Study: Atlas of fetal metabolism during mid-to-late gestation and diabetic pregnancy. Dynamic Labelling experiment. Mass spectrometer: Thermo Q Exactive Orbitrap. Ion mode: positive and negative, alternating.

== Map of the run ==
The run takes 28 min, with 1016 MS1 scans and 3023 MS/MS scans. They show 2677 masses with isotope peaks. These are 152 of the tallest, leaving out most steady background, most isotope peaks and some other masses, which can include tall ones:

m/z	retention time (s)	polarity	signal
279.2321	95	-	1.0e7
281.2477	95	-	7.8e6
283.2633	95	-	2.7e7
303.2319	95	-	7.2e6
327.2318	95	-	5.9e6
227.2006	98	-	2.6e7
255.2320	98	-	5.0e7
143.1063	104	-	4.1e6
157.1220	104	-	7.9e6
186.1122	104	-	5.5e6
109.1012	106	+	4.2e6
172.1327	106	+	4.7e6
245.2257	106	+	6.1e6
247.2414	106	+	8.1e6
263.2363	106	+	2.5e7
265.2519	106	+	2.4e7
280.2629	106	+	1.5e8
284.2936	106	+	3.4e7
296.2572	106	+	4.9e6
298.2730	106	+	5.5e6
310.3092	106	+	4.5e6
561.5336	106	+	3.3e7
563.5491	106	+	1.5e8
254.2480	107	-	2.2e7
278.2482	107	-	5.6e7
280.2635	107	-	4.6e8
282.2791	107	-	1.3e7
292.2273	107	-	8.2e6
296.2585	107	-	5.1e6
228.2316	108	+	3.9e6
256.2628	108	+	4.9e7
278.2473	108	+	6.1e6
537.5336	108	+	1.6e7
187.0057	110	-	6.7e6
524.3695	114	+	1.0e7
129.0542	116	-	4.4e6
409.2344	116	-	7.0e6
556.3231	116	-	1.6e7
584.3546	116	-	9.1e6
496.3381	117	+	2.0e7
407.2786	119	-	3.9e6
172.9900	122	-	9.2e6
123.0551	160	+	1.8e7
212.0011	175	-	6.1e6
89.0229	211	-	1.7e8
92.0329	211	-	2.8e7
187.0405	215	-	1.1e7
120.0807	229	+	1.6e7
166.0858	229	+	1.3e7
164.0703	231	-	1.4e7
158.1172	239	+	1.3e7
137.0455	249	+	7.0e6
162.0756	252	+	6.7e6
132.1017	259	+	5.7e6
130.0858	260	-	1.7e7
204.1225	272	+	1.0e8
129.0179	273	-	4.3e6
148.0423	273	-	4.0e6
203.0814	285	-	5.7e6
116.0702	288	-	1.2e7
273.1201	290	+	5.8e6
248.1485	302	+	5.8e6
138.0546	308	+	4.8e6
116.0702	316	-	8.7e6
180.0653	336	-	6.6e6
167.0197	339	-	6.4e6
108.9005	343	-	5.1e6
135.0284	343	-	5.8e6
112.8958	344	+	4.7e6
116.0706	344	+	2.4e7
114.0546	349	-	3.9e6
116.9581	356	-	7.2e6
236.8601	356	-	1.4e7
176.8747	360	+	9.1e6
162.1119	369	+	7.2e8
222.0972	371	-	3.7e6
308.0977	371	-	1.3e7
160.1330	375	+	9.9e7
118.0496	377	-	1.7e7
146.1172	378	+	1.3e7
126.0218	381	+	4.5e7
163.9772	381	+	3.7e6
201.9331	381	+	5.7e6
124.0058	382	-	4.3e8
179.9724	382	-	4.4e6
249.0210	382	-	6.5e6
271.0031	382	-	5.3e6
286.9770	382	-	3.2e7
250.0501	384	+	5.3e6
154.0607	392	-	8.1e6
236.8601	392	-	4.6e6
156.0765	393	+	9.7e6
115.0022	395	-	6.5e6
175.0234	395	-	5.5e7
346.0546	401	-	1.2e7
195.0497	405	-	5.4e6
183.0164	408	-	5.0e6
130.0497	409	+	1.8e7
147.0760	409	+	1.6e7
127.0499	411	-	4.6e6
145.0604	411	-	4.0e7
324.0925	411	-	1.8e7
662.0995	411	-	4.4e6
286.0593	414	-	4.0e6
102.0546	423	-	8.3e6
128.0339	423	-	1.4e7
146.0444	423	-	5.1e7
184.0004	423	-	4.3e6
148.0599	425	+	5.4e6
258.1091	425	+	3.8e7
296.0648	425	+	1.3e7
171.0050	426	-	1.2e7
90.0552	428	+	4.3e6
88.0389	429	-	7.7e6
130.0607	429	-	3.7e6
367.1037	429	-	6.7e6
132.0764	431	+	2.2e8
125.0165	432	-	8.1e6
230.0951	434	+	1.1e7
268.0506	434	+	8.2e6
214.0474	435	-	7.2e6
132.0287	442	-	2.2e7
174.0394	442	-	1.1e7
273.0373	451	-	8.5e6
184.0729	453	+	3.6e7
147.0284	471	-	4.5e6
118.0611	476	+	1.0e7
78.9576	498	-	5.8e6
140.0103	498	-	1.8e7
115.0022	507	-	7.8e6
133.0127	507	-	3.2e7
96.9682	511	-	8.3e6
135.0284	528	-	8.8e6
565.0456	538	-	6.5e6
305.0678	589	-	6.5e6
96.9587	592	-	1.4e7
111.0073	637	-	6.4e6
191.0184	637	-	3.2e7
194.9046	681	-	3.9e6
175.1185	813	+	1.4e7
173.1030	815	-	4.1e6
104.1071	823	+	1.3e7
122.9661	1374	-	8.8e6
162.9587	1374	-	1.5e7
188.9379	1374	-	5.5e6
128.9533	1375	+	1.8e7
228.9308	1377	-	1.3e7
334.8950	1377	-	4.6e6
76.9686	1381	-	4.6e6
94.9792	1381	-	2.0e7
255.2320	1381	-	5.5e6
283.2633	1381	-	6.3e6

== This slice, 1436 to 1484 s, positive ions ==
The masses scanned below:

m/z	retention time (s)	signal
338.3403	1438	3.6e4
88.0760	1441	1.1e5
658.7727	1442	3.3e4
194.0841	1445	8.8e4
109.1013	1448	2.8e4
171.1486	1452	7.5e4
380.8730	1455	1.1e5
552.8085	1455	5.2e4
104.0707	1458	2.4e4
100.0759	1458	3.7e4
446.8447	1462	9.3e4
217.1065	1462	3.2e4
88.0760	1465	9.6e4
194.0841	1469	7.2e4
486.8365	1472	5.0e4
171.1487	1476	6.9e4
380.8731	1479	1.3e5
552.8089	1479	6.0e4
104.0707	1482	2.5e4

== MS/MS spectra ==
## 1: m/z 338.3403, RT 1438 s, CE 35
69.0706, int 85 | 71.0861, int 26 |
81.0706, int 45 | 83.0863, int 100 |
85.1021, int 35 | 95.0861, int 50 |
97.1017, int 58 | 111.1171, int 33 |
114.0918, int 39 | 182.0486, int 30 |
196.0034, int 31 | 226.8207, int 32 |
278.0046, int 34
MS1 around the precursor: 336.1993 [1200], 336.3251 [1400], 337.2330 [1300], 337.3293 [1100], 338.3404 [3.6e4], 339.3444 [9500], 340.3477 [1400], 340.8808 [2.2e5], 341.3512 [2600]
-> Probably FA 22:1 amide, C22H43NO, as [M+H]+.
Assigned peaks: m/z 69.0706 C5H9+; m/z 71.0861 C5H11+; m/z 81.0706 C6H9+; m/z 83.0863 C6H11+; m/z 85.1021 C6H13+; m/z 95.0861 C7H11+; m/z 97.1017 C7H13+; m/z 111.1171 C8H15+; m/z 114.0918 C6H12NO+

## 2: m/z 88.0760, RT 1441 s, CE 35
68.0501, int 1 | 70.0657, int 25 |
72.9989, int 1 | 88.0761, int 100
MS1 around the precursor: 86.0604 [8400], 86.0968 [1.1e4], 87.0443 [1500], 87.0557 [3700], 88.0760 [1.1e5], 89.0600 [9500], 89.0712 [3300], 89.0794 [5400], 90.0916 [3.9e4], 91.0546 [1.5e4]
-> C4H10NO+; most likely C4H9NO as [M+H]+. No structure assigned.
Assigned peaks: m/z 70.0657 C4H8N+ (loss of H2O); m/z 88.0761 C4H10NO+ precursor

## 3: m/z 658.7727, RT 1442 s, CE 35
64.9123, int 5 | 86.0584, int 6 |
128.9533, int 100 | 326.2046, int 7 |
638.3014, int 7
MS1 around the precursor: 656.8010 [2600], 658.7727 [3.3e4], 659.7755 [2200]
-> Likely inorganic or metal-containing ion.

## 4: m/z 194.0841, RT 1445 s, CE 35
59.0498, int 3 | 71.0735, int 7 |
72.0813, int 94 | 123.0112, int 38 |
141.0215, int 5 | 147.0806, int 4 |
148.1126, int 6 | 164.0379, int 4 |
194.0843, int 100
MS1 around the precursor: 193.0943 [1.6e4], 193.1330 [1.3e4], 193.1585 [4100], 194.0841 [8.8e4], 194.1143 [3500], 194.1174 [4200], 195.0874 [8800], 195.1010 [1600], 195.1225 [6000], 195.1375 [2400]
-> Ion formula probably C7H16NO3S+.
Assigned peaks: m/z 72.0813 C4H10N+ (loss of C3H6O3S); m/z 123.0112 C3H7O3S+ (loss of C4H9N); m/z 164.0379 C5H10NO3S+ (loss of C2H6); m/z 194.0843 C7H16NO3S+ precursor

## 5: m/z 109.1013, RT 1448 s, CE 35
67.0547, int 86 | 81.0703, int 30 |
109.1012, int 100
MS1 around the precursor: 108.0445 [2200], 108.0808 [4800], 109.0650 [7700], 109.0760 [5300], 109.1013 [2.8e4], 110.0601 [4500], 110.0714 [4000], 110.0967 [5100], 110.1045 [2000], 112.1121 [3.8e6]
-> Composition C8H13+; not identified further.
Assigned peaks: m/z 67.0547 C5H7+ (loss of C3H6); m/z 81.0703 C6H9+ (loss of C2H4); m/z 109.1012 C8H13+ precursor

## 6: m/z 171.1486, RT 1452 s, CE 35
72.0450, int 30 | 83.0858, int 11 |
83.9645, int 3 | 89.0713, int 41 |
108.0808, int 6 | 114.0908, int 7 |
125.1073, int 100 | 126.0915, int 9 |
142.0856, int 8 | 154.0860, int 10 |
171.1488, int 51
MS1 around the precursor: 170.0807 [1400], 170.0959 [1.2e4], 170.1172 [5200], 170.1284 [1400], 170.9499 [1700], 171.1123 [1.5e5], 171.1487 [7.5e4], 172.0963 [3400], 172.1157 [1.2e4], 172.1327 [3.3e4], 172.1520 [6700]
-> C9H19N2O+; most likely C9H18N2O as [M+H]+. No structure assigned. The spectrum may be mixed.
Assigned peaks: m/z 72.0450 C3H6NO+ (loss of C6H13N); m/z 83.0858 C6H11+ (loss of C3H8N2O); m/z 89.0713 C3H9N2O+ (loss of C6H10); m/z 108.0808 C7H10N+; m/z 114.0908 C6H12NO+ (loss of C3H7N); m/z 125.1073 C7H13N2+ (loss of C2H6O); m/z 126.0915 C7H12NO+ (loss of C2H7N); m/z 171.1488 C9H19N2O+ precursor

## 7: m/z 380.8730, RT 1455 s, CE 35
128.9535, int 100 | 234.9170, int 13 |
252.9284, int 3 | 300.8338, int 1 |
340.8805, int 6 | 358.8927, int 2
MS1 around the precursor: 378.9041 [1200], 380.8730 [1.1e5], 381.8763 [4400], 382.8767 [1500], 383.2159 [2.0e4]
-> Likely inorganic or metal-containing ion.

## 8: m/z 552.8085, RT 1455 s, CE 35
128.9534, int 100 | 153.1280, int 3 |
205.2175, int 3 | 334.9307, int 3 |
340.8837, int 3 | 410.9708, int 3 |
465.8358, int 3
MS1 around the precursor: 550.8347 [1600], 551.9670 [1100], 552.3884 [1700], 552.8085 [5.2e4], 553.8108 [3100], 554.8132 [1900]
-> Likely inorganic or metal-containing ion.

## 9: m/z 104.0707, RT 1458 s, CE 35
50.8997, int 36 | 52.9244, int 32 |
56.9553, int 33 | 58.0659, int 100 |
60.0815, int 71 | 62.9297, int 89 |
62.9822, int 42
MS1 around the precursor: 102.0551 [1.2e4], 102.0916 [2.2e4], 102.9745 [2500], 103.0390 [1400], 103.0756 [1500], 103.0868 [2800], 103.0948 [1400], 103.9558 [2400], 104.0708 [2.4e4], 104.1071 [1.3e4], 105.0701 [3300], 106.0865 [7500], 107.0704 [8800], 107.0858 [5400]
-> Composition C4H10NO2+; not identified further. This scan alone may not settle the call.

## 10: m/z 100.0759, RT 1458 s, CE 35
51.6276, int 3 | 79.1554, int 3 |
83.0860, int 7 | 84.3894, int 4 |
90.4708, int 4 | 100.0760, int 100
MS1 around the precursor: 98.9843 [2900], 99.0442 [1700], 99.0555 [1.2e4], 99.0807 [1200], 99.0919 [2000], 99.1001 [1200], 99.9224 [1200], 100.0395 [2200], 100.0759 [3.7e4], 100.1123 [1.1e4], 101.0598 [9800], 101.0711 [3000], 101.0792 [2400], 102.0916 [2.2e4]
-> Ion formula probably C5H10NO+. This scan alone may not settle the call.

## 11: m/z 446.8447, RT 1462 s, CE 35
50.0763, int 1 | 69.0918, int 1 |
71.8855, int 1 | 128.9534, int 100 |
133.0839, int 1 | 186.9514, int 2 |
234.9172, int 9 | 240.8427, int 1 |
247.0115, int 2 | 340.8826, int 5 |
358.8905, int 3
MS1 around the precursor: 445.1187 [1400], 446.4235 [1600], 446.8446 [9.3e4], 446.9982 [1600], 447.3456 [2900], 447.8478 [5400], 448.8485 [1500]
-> Likely inorganic or metal-containing ion.

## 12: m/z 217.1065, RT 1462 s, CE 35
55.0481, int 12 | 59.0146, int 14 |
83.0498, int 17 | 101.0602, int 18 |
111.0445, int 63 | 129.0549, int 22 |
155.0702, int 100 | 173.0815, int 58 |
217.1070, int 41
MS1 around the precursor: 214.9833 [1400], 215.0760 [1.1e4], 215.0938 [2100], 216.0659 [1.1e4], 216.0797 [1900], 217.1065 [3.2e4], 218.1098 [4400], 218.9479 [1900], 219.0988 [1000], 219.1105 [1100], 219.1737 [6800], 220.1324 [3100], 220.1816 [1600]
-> C10H17O5+; most likely C10H16O5 as [M+H]+. No structure assigned.
Assigned peaks: m/z 83.0498 C5H7O+ (loss of C5H10O4); m/z 101.0602 C5H9O2+ (loss of C5H8O3); m/z 111.0445 C6H7O2+ (loss of C4H10O3); m/z 129.0549 C6H9O3+ (loss of C4H8O2); m/z 155.0702 C8H11O3+ (loss of C2H6O2); m/z 173.0815 C8H13O4+ (loss of C2H4O); m/z 217.1070 C10H17O5+ precursor

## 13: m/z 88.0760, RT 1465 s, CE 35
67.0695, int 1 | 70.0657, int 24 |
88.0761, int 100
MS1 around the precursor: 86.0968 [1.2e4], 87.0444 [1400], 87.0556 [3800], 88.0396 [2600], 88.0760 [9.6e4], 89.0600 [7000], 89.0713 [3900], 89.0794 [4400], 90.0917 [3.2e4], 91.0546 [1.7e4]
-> Composition C4H10NO+; not identified further. This scan alone may not settle the call.
Assigned peaks: m/z 70.0657 C4H8N+ (loss of H2O); m/z 88.0761 C4H10NO+ precursor
Ranked candidates: 0.23 Diethanolamine, OCCNCCO as [M+H-H2O]+; 0.04 1,2-dimethylaziridin-2-ol, CN1CC1(C)O as [M+H]+; 0.03 2-(1-Aziridinyl)ethanol, OCCN1CC1 as [M+H]+; 0.70 not listed

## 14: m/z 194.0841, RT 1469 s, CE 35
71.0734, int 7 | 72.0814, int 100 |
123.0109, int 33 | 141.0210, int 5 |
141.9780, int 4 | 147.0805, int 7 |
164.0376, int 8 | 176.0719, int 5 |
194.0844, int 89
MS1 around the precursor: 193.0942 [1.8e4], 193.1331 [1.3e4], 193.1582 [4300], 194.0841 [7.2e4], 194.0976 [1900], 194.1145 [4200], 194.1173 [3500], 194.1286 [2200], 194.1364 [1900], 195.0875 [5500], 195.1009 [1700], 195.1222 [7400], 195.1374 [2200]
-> Ion formula probably C7H16NO3S+.
Assigned peaks: m/z 72.0814 C4H10N+ (loss of C3H6O3S); m/z 123.0109 C3H7O3S+ (loss of C4H9N); m/z 164.0376 C5H10NO3S+ (loss of C2H6); m/z 194.0844 C7H16NO3S+ precursor

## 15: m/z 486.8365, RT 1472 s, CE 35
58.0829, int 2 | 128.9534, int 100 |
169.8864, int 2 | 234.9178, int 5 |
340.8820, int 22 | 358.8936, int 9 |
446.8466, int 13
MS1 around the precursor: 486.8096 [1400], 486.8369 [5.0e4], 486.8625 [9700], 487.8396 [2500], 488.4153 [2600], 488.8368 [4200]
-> Likely inorganic or metal-containing ion.

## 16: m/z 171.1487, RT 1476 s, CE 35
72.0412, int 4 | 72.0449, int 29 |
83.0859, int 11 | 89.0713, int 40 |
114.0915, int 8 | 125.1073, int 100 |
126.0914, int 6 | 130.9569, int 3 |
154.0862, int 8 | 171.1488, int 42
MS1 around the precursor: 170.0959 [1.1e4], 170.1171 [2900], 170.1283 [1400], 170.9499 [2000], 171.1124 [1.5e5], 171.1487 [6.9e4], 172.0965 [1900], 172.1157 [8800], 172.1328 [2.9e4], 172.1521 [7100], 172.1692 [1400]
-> C9H19N2O+; most likely C9H18N2O as [M+H]+. No structure assigned. The spectrum may be mixed.
Assigned peaks: m/z 72.0449 C3H6NO+ (loss of C6H13N); m/z 83.0859 C6H11+ (loss of C3H8N2O); m/z 89.0713 C3H9N2O+ (loss of C6H10); m/z 114.0915 C6H12NO+ (loss of C3H7N); m/z 125.1073 C7H13N2+ (loss of C2H6O); m/z 126.0914 C7H12NO+ (loss of C2H7N); m/z 171.1488 C9H19N2O+ precursor

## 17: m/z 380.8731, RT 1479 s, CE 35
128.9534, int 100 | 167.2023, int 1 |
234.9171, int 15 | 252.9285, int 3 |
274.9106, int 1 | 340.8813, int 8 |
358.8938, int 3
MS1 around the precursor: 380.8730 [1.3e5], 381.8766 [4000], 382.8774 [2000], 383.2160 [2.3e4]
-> Likely inorganic or metal-containing ion.

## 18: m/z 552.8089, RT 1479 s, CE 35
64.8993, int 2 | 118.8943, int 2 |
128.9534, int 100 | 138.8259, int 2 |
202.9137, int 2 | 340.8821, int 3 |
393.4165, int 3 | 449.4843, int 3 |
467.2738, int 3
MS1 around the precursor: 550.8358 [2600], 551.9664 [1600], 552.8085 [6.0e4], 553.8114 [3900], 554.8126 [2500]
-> Likely inorganic or metal-containing ion.

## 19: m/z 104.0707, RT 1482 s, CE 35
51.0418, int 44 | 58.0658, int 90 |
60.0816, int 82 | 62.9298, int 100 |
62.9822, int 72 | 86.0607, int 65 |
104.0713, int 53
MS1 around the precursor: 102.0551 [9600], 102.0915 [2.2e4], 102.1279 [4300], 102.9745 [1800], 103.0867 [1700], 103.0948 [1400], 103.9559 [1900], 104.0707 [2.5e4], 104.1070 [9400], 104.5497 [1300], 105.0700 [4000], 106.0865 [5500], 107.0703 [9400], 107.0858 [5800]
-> C4H10NO2+; most likely C4H9NO2 as [M+H]+. No structure assigned. This scan alone may not settle the call.
Assigned peaks: m/z 58.0658 C3H8N+ (loss of CH2O2); m/z 60.0816 C3H10N+ (loss of CO2); m/z 86.0607 C4H8NO+ (loss of H2O); m/z 104.0713 C4H10NO2+ precursor

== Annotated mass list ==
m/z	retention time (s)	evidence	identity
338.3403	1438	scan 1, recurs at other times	likely FA 22:1 amide, C22H43NO [M+H]+, usually a lab contaminant (perhaps background, or a peak's tail)
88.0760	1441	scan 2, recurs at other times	probably C4H9NO [M+H]+ (perhaps background, or a peak's tail)
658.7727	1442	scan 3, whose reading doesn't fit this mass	no label
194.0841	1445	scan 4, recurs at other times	tentatively C7H16NO3S+ (perhaps background, or a peak's tail)
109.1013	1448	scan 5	C8H13+
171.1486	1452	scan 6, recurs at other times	probably C9H18N2O [M+H]+ (the spectrum may be mixed) (perhaps background, or a peak's tail)
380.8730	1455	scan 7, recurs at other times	probably an inorganic or metal-containing ion (perhaps background, or a peak's tail)
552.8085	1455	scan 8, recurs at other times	probably an inorganic or metal-containing ion (perhaps background, or a peak's tail)
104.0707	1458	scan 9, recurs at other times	probably C4H10NO2+ (perhaps background, or a peak's tail)
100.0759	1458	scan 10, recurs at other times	tentatively C5H10NO+ (perhaps background, or a peak's tail)
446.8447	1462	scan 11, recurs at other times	probably an inorganic or metal-containing ion (perhaps background, or a peak's tail)
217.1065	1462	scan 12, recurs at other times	probably C10H16O5 [M+H]+ (perhaps background, or a peak's tail)
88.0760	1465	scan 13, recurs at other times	probably C4H10NO+ (perhaps background, or a peak's tail)
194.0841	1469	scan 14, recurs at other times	tentatively C7H16NO3S+ (perhaps background, or a peak's tail)
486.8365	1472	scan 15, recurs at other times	probably an inorganic or metal-containing ion (perhaps background, or a peak's tail)
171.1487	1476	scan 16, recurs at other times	probably C9H18N2O [M+H]+ (the spectrum may be mixed) (perhaps background, or a peak's tail)
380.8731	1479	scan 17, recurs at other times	probably an inorganic or metal-containing ion (perhaps background, or a peak's tail)
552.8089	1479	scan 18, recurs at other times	probably an inorganic or metal-containing ion (perhaps background, or a peak's tail)
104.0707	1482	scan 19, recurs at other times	probably C4H9NO2 [M+H]+ (perhaps background, or a peak's tail)